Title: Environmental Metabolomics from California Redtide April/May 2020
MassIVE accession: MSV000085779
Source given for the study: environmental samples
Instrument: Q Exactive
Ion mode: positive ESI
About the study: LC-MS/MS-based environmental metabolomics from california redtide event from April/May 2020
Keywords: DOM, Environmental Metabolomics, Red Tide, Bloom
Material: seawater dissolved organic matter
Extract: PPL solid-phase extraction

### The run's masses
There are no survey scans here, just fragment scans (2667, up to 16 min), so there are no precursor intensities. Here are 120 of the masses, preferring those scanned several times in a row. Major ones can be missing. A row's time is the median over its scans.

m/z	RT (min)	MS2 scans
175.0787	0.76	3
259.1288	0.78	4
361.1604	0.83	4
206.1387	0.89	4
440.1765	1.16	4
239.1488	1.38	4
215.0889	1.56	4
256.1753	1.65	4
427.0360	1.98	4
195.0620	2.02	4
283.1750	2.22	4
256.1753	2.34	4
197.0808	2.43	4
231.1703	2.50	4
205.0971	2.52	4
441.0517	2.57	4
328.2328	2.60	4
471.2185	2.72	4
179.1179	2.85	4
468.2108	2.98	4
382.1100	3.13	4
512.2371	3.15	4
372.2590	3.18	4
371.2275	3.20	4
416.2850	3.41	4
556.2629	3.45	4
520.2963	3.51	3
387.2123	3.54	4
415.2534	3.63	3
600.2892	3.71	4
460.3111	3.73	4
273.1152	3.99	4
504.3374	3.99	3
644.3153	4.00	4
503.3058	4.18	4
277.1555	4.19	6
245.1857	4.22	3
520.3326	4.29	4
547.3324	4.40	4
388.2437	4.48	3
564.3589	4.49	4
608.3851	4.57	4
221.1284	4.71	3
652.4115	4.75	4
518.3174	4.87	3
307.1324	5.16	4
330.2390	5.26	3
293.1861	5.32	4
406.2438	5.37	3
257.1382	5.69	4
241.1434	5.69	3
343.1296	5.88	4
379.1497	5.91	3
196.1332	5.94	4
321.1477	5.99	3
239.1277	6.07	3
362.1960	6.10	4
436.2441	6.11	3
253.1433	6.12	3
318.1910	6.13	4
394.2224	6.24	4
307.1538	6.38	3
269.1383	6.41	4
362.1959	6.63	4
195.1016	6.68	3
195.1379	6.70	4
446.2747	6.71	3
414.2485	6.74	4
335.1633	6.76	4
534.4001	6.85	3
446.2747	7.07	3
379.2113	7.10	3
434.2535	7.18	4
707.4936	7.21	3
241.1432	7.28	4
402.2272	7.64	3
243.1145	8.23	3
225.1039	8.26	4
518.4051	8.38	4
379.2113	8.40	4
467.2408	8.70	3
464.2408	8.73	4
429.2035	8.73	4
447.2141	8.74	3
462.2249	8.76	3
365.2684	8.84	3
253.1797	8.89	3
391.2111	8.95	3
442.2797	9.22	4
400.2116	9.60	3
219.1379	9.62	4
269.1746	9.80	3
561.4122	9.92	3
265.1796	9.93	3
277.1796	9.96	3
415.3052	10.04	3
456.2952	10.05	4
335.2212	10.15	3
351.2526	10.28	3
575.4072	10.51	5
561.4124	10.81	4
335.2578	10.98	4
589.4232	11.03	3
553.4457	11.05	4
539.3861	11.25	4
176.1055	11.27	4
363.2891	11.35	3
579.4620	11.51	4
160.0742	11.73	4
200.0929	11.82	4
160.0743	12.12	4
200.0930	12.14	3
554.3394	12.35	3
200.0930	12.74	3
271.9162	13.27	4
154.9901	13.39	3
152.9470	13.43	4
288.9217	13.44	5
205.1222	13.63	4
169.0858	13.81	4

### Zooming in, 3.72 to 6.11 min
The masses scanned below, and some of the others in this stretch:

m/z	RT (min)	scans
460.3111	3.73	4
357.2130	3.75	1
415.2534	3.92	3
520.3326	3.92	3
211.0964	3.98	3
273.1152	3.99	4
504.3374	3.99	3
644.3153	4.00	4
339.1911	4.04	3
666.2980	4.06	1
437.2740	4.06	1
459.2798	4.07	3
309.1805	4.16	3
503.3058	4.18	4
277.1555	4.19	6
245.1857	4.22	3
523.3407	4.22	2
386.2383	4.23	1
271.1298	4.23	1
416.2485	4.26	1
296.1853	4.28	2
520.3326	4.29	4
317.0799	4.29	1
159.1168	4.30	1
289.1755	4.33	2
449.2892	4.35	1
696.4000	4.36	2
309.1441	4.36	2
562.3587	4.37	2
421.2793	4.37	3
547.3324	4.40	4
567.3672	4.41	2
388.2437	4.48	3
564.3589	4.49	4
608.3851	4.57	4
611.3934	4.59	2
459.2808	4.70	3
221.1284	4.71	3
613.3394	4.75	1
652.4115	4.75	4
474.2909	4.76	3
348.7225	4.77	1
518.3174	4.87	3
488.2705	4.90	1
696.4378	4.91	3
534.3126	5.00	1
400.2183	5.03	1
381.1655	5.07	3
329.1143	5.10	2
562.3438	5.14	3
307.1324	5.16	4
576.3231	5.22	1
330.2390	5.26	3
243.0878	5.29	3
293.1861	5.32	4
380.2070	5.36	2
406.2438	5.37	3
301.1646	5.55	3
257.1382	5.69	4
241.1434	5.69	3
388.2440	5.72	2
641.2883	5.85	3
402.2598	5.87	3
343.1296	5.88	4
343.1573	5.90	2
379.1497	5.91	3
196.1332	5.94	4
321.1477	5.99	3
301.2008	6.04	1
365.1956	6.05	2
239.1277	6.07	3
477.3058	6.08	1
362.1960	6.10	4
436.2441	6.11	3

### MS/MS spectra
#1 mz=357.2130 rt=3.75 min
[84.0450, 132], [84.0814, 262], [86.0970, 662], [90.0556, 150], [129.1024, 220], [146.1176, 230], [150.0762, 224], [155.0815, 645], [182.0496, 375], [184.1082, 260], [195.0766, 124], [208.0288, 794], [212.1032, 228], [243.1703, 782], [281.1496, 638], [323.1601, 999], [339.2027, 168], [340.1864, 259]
C16H29N4O5+; most likely C16H28N4O5 as [M+H]+. No structure assigned. Estimated probability 0.94.
Peak formulas, by exact mass:
  84.0450 = C4H6NO+
  84.0814 = C5H10N+
  86.0970 = C5H12N+
  90.0556 = C3H8NO2+
  129.1024 = C6H13N2O+
  146.1176 = C7H16NO2+
  150.0762 = C5H12NO4+
  155.0815 = C7H11N2O2+
  184.1082 = C8H14N3O2+
  195.0766 = C9H11N2O3+
  212.1032 = C9H14N3O3+
  243.1703 = C12H23N2O3+
  281.1496 = C14H21N2O4+
  339.2027 = C16H27N4O4+
  340.1864 = C16H26N3O5+

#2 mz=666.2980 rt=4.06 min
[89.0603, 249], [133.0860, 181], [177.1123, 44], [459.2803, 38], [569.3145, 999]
Best ion formula, uncertain: C24H53NNaO16S+. This ion alone may not settle the call. Estimated probability 0.78.
Peak formulas, by exact mass:
  89.0603 = C4H9O2+
  177.1123 = C8H17O4+
  569.3145 = C24H50NaO13+

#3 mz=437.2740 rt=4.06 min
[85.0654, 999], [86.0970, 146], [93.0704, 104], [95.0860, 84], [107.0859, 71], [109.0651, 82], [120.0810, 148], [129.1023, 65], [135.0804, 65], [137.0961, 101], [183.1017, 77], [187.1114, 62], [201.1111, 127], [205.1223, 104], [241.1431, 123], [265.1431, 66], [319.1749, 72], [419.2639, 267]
Mass differences fit H2O to 419.2639. By mass alone: 137.0961 C9H13O+, 135.0804 C9H11O+, 129.1023 C6H13N2O+, 120.0810 C8H10N+, 109.0651 C7H9O+, 107.0859 C8H11+, 95.0860 C7H11+, 93.0704 C7H9+, 86.0970 C5H12N+, 85.0654 C5H9O+. No formula scored well. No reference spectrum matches.

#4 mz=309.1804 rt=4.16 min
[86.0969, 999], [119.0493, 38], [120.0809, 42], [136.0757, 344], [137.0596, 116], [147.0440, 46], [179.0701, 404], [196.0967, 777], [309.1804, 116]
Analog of Ile-Tyr (CCC(C)C(N)C(=O)NC(Cc1ccc(O)cc1)C(=O)O); mass difference +14.0157, +CH2. Formula C16H24N2O4, [M+H]+. Suggests one more CH2 (methylated form or homolog). The formula is firmer than the structure.
Peak formulas, by exact mass:
  86.0969 = C5H12N+
  119.0493 = C8H7O+
  120.0809 = C8H10N+
  136.0757 = C8H10NO+
  137.0596 = C8H9O2+
  147.0440 = C9H7O2+
  179.0701 = C10H11O3+
  196.0967 = C10H14NO3+
  309.1804 = precursor

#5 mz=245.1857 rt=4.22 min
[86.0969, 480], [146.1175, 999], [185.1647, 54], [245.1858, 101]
C12H25N2O3+; most likely C12H24N2O3 as [M+H]+. No structure assigned. Estimated probability 0.99. Likely class: Carboxylic acids and derivatives.
Peak formulas, by exact mass:
  86.0969 = C5H12N+
  146.1175 = C7H16NO2+
  185.1647 = C10H21N2O+
  245.1858 = precursor
Structure candidates for C12H24N2O3 [M+H]+, most likely first:
  COC(=O)C(CC(C)C)NC(=O)C(N)C(C)C (12%)
  something else (88%)

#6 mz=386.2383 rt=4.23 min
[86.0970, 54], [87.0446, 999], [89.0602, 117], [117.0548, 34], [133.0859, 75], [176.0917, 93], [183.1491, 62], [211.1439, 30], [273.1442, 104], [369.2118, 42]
C16H36NO9+; most likely C16H32O9 as [M+NH4]+. No structure assigned. Estimated probability 0.97.
Peak formulas, by exact mass:
  87.0446 = C4H7O2+
  89.0602 = C4H9O2+
  176.0917 = C7H14NO4+
  369.2118 = C16H33O9+
Structure candidates for C16H32O9 [M+NH4]+, most likely first:
  CC(=O)OCCOCCOCCOCCOCCOCCOCCO (in silico) (7%)
  COC(=O)CCOCCOCCOCCOCCOCCOCCO (3%)
  something else (90%)

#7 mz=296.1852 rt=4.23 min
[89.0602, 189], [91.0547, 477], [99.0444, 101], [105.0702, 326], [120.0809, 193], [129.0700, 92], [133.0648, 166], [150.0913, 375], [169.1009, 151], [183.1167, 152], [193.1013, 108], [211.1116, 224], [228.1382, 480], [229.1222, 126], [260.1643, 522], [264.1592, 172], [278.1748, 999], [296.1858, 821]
Composition C16H26NO4+; not identified further. Estimated probability 1.00.
Peak formulas, by exact mass:
  91.0547 = C7H7+
  99.0444 = C5H7O2+
  105.0702 = C8H9+
  120.0809 = C8H10N+
  129.0700 = C10H9+
  133.0648 = C9H9O+
  150.0913 = C9H12NO+
  169.1009 = C13H13+
  183.1167 = C14H15+
  193.1013 = C15H13+
  211.1116 = C15H15O+
  228.1382 = C15H18NO+
  229.1222 = C15H17O2+
  260.1643 = C16H22NO2+
  264.1592 = C15H22NO3+
  278.1748 = C16H24NO3+
  296.1858 = precursor

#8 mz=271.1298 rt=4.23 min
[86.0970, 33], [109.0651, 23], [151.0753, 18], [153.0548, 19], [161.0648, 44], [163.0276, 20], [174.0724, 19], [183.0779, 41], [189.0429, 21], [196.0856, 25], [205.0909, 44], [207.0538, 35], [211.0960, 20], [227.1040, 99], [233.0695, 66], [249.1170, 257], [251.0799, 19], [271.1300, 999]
By mass alone: 153.0548 C8H9O3+, 109.0651 C7H9O+, 86.0970 C5H12N+. No formula scored well. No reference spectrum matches.

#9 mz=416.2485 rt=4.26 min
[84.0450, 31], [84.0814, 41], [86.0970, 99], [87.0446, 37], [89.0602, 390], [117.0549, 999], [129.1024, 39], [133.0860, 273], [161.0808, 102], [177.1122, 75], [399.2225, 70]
C17H38NO10+; most likely C17H34O10 as [M+NH4]+. No structure assigned. Estimated probability 0.98. Likely class: Carboxylic acids and derivatives.
Peak formulas, by exact mass:
  89.0602 = C4H9O2+
  117.0549 = C5H9O3+
  161.0808 = C7H13O4+
  177.1122 = C8H17O4+
  399.2225 = C17H35O10+
Structure candidates for C17H34O10 [M+NH4]+, most likely first:
  COC(=O)COCCOCCOCCOCCOCCOCCOCCO (43%)
  O=C(O)CCOCCOCCOCCOCCOCCOCCOCCO (4%)
  something else (53%)

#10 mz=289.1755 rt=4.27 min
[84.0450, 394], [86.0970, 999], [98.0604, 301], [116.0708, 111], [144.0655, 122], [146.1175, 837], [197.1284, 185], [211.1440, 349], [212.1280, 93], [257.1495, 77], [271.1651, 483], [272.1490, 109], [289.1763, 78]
C13H25N2O5+; most likely C13H24N2O5 as [M+H]+. No structure assigned. Estimated probability 0.99. Likely class: Carboxylic acids and derivatives.
Peak formulas, by exact mass:
  84.0450 = C4H6NO+
  86.0970 = C5H12N+
  98.0604 = C5H8NO+
  116.0708 = C5H10NO2+
  144.0655 = C6H10NO3+
  146.1175 = C7H16NO2+
  197.1284 = C10H17N2O2+
  211.1440 = C11H19N2O2+
  212.1280 = C11H18NO3+
  257.1495 = C12H21N2O4+
  271.1651 = C13H23N2O4+
  272.1490 = C13H22NO5+
  289.1763 = precursor

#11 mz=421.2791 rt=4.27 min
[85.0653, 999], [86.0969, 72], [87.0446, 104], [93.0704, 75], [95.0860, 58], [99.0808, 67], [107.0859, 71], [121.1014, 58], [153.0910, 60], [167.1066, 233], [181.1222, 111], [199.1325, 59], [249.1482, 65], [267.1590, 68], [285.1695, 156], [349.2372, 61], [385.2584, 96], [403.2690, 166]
Formula C21H40O8 ([M+H]+), rings plus double bonds: 2. No structure assigned.
Peak formulas, by exact mass:
  85.0653 = C5H9O+
  87.0446 = C4H7O2+
  93.0704 = C7H9+
  95.0860 = C7H11+
  99.0808 = C6H11O+
  107.0859 = C8H11+
  153.0910 = C9H13O2+
  167.1066 = C10H15O2+
  181.1222 = C11H17O2+
  199.1325 = C11H19O3+
  349.2372 = C21H33O4+
  385.2584 = C21H37O6+
  403.2690 = C21H39O7+

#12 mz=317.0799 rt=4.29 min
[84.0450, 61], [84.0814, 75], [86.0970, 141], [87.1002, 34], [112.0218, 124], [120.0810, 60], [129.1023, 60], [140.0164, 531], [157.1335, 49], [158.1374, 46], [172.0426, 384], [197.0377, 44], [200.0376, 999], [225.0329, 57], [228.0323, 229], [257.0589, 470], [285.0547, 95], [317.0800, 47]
C12H17N2O6S+; most likely C12H16N2O6S as [M+H]+. No structure assigned. Estimated probability 0.96. Likely class: Carboxylic acids and derivatives.
Peak formulas, by exact mass:
  84.0450 = C4H6NO+
  84.0814 = C5H10N+
  86.0970 = C5H12N+
  112.0218 = C5H6NS+
  120.0810 = C8H10N+
  129.1023 = C6H13N2O+
  140.0164 = C6H6NOS+
  172.0426 = C7H10NO2S+
  197.0377 = C8H9N2O2S+
  200.0376 = C8H10NO3S+
  225.0329 = C9H9N2O3S+
  228.0323 = C9H10NO4S+
  257.0589 = C10H13N2O4S+
  285.0547 = C11H13N2O5S+
  317.0800 = precursor
Structure candidates for C12H16N2O6S [M+H]+, most likely first:
  COC(=O)CNC(=O)C1CSC2(C(=O)OC)CCC(=O)N12 (in silico) (11%)
  something else (89%)

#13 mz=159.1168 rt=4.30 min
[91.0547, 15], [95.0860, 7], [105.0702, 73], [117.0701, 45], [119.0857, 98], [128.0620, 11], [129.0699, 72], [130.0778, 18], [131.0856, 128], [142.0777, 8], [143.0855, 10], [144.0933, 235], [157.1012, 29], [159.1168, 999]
Composition C12H15+; not identified further. Estimated probability 1.00.
Peak formulas, by exact mass:
  91.0547 = C7H7+
  105.0702 = C8H9+
  117.0701 = C9H9+
  119.0857 = C9H11+
  129.0699 = C10H9+
  131.0856 = C10H11+
  143.0855 = C11H11+
  144.0933 = C11H12+•
  159.1168 = precursor

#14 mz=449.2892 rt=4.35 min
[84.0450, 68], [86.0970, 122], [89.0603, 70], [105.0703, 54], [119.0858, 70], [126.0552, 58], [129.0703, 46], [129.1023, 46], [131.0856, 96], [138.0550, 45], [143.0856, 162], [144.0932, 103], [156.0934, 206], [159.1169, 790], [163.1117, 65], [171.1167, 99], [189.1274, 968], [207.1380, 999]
By mass alone: 171.1167 C13H15+, 163.1117 C11H15O+, 159.1169 C12H15+, 143.0856 C11H11+, 131.0856 C10H11+, 126.0552 C6H8NO2+, 119.0858 C9H11+, 105.0703 C8H9+, 89.0603 C4H9O2+, 86.0970 C5H12N+, 84.0450 C4H6NO+. No formula scored well. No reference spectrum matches.

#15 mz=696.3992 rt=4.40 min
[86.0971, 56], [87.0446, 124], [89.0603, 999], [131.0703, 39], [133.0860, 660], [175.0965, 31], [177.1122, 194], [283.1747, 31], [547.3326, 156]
C29H62NO17+; most likely C29H58O17 as [M+NH4]+. No structure assigned. Estimated probability 0.95. Likely class: Organooxygen compounds.
Peak formulas, by exact mass:
  87.0446 = C4H7O2+
  89.0603 = C4H9O2+
  177.1122 = C8H17O4+
  547.3326 = C24H51O13+
Structure candidates for C29H58O17 [M+NH4]+, most likely first:
  OCCOCCOCCOCCOCCOCCOCCOCCOCCOCCOCCOCCOC1OCC(O)C(O)C1O (in silico) (14%)
  OCCOCCOCCOCCOCCOCCOCCOCCOCCOCCOCCOCCOC1OC(CO)C(O)C1O (in silico) (4%)
  something else (82%)

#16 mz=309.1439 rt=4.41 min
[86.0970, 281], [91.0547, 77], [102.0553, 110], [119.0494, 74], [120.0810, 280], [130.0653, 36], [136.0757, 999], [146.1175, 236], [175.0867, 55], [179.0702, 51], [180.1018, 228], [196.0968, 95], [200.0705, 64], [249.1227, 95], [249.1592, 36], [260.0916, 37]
C15H21N2O5+; most likely C15H20N2O5 as [M+H]+. No structure assigned. Estimated probability 0.98. Likely class: Carboxylic acids and derivatives.
Peak formulas, by exact mass:
  86.0970 = C5H12N+
  91.0547 = C7H7+
  102.0553 = C4H8NO2+
  119.0494 = C8H7O+
  120.0810 = C8H10N+
  136.0757 = C8H10NO+
  146.1175 = C7H16NO2+
  175.0867 = C10H11N2O+
  179.0702 = C10H11O3+
  180.1018 = C10H14NO2+
  196.0968 = C10H14NO3+
  200.0705 = C12H10NO2+
Structure candidates for C15H20N2O5 [M+H]+, most likely first:
  COC(=O)CC(N)C(=O)NC(Cc1ccccc1)C(=O)OC (10%)
  something else (90%)

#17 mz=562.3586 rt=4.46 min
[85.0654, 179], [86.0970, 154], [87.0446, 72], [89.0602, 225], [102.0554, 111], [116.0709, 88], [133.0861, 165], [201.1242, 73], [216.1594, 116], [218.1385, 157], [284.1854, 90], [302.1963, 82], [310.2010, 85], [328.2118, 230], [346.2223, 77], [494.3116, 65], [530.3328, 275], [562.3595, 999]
Best formula C28H51NO10 as [M+H]+; not identified further.
Peak formulas, by exact mass:
  85.0654 = C5H9O+
  86.0970 = C5H12N+
  87.0446 = C4H7O2+
  89.0602 = C4H9O2+
  102.0554 = C4H8NO2+
  116.0709 = C5H10NO2+
  216.1594 = C11H22NO3+
  218.1385 = C10H20NO4+
  284.1854 = C15H26NO4+
  302.1963 = C15H28NO5+
  310.2010 = C17H28NO4+
  328.2118 = C17H30NO5+
  346.2223 = C17H32NO6+
  494.3116 = C27H44NO7+
  530.3328 = C27H48NO9+
  562.3595 = precursor

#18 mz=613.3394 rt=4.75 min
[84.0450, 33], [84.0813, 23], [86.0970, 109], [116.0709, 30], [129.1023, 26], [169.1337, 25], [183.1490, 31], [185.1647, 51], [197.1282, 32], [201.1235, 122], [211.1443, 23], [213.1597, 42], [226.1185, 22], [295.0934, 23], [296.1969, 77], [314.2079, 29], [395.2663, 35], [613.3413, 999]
By mass alone: 169.1337 C9H17N2O+, 129.1023 C6H13N2O+, 116.0709 C5H10NO2+, 86.0970 C5H12N+, 84.0813 C5H10N+, 84.0450 C4H6NO+. No formula scored well. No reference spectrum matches.

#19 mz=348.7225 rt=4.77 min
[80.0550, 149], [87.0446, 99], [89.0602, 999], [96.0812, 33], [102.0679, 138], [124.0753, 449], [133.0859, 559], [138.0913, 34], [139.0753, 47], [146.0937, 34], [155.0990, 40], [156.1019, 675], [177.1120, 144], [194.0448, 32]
By mass alone: 89.0602 C4H9O2+, 87.0446 C4H7O2+. No formula scored well. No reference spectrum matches.

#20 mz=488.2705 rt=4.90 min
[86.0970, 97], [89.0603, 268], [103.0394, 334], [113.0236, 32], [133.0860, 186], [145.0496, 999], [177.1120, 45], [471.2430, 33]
By mass alone: 145.0496 C6H9O4+, 103.0394 C4H7O3+, 89.0603 C4H9O2+, 86.0970 C5H12N+. No formula scored well. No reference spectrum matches.

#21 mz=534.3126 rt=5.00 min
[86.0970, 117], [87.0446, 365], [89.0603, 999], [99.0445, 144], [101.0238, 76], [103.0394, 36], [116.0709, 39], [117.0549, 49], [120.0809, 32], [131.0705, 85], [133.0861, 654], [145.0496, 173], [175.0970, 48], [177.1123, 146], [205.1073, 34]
Best ion formula, uncertain: C23H44N5O9+. This ion alone may not settle the call. Estimated probability 0.74.
Peak formulas, by exact mass:
  86.0970 = C5H12N+
  87.0446 = C4H7O2+
  89.0603 = C4H9O2+
  99.0445 = C5H7O2+
  101.0238 = C4H5O3+
  117.0549 = C5H9O3+
  131.0705 = C6H11O3+
  145.0496 = C6H9O4+
  175.0970 = C8H15O4+
  177.1123 = C8H17O4+

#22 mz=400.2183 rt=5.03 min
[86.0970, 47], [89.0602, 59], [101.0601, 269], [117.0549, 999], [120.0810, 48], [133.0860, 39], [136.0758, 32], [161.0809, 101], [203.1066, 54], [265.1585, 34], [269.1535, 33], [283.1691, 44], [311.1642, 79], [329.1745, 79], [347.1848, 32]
Best ion formula, uncertain: C16H34NO10+. A better scan would help confirm this. Estimated probability 0.65.
Peak formulas, by exact mass:
  89.0602 = C4H9O2+
  101.0601 = C5H9O2+
  117.0549 = C5H9O3+
  161.0809 = C7H13O4+
  203.1066 = C13H15O2+

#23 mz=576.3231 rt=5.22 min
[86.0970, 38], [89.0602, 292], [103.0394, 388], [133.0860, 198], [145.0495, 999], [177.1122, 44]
By mass alone: 145.0495 C6H9O4+, 103.0394 C4H7O3+, 89.0602 C4H9O2+. No formula scored well. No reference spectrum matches.

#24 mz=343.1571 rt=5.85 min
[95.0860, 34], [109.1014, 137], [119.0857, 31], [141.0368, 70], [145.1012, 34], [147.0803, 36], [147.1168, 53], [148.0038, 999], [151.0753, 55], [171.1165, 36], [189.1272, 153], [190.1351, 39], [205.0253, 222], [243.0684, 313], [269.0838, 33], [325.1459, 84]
By mass alone: 147.1168 C11H15+, 109.1014 C8H13+. No formula scored well. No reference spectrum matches.

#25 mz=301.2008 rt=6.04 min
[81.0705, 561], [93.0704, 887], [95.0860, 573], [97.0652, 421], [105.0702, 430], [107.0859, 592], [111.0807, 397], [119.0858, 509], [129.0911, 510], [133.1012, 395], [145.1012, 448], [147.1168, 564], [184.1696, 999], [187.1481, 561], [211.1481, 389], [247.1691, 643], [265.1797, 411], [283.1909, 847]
Best ion formula, uncertain: C16H29O5+. Estimated probability 0.76.
Peak formulas, by exact mass:
  81.0705 = C6H9+
  93.0704 = C7H9+
  95.0860 = C7H11+
  97.0652 = C6H9O+
  105.0702 = C8H9+
  107.0859 = C8H11+
  111.0807 = C7H11O+
  119.0858 = C9H11+
  129.0911 = C7H13O2+
  145.1012 = C11H13+
  147.1168 = C11H15+
  187.1481 = C14H19+
  211.1481 = C16H19+
  247.1691 = C16H23O2+
  265.1797 = C16H25O3+
  283.1909 = C16H27O4+

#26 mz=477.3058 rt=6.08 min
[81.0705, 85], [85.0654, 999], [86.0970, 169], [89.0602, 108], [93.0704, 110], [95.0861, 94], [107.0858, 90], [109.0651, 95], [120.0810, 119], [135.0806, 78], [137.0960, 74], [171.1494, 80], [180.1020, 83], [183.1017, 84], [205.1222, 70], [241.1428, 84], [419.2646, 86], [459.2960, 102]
C25H41N4O5+; most likely C25H40N4O5 as [M+H]+. No structure assigned. A better scan would help confirm this. Estimated probability 0.74.
Peak formulas, by exact mass:
  81.0705 = C6H9+
  85.0654 = C5H9O+
  86.0970 = C5H12N+
  93.0704 = C7H9+
  95.0861 = C7H11+
  107.0858 = C8H11+
  109.0651 = C7H9O+
  120.0810 = C8H10N+
  135.0806 = C9H11O+
  137.0960 = C9H13O+
  171.1494 = C9H19N2O+
  180.1020 = C10H14NO2+
  183.1017 = C10H15O3+
  205.1222 = C13H17O2+
  419.2646 = C22H35N4O4+
  459.2960 = C25H39N4O4+

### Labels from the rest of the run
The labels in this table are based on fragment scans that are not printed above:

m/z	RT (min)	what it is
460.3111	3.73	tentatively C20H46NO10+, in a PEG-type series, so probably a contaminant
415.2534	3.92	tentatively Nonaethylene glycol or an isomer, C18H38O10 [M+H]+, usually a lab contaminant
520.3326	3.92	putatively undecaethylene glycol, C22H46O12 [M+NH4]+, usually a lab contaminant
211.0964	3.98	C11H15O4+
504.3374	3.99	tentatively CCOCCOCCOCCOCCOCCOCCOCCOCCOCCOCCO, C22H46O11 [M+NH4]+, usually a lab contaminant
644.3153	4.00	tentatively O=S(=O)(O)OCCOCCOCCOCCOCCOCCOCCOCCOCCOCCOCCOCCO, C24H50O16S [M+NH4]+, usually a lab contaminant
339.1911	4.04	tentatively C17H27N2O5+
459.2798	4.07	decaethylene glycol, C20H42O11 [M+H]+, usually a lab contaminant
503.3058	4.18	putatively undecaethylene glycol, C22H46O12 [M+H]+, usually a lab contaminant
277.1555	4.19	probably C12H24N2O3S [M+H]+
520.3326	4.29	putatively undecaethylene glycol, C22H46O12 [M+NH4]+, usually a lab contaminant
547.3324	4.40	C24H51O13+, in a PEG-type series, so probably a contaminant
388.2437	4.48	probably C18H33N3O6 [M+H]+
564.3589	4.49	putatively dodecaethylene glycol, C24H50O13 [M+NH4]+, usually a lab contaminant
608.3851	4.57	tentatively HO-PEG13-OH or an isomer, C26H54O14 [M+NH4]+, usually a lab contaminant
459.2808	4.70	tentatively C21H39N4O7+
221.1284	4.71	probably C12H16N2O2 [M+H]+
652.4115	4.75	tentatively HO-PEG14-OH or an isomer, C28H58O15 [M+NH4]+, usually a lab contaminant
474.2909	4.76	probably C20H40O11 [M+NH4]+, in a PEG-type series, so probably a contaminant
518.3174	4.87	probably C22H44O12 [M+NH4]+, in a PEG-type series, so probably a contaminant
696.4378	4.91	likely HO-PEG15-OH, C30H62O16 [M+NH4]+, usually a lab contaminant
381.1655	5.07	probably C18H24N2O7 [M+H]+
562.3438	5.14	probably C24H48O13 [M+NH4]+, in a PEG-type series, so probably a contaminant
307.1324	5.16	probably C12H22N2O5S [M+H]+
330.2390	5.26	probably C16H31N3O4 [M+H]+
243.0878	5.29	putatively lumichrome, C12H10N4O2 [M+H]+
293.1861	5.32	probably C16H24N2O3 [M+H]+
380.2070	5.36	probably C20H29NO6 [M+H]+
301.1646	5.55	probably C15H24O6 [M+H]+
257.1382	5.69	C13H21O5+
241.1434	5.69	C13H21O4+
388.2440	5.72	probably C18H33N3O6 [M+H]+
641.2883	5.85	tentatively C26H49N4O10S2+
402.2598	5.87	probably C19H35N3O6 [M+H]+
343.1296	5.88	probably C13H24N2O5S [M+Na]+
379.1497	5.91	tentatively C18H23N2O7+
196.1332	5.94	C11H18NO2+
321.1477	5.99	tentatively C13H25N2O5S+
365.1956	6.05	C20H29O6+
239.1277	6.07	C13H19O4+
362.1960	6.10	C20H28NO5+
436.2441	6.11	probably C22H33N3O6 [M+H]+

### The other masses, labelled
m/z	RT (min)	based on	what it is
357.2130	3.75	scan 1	probably C16H28N4O5 [M+H]+
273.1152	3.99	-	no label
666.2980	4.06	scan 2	tentatively C24H53NNaO16S+
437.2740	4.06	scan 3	no label
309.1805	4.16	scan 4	probably C16H24N2O4 [M+H]+
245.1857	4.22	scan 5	probably C12H24N2O3 [M+H]+
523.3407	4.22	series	probably an ethoxylated polymer, in a series with steps of C2H4O
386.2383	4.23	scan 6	probably C16H32O9 [M+NH4]+, in a PEG-type series, so probably a contaminant
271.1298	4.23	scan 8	no label
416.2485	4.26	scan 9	probably C17H34O10 [M+NH4]+, in a PEG-type series, so probably a contaminant
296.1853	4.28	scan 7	C16H26NO4+
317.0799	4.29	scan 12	probably C12H16N2O6S [M+H]+
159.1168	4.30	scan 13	C12H15+
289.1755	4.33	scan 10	probably C13H24N2O5 [M+H]+
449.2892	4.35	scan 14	no label
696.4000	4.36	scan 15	probably C29H58O17 [M+NH4]+
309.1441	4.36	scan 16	probably C15H20N2O5 [M+H]+
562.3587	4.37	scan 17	probably C28H51NO10 [M+H]+
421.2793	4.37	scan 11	probably C21H40O8 [M+H]+
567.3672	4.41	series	probably an ethoxylated polymer, in a series with steps of C2H4O
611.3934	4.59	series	probably an ethoxylated polymer, in a series with steps of C2H4O
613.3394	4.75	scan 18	no label
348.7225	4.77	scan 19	no label
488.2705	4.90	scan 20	no label
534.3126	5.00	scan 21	tentatively C23H44N5O9+
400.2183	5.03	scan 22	tentatively C16H34NO10+
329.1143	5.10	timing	probably [M+Na]+ of the molecule that gives 307.1324 (C12H22N2O5S)
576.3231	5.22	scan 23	no label
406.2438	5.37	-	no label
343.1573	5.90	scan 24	no label
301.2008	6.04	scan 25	tentatively C16H29O5+
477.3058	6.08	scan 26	probably C25H40N4O5 [M+H]+

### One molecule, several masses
- At 5.16 min, 2 masses probably come from one molecule, C12H22N2O5S: 307.1324 [M+H]+ and 329.1143 [M+Na]+.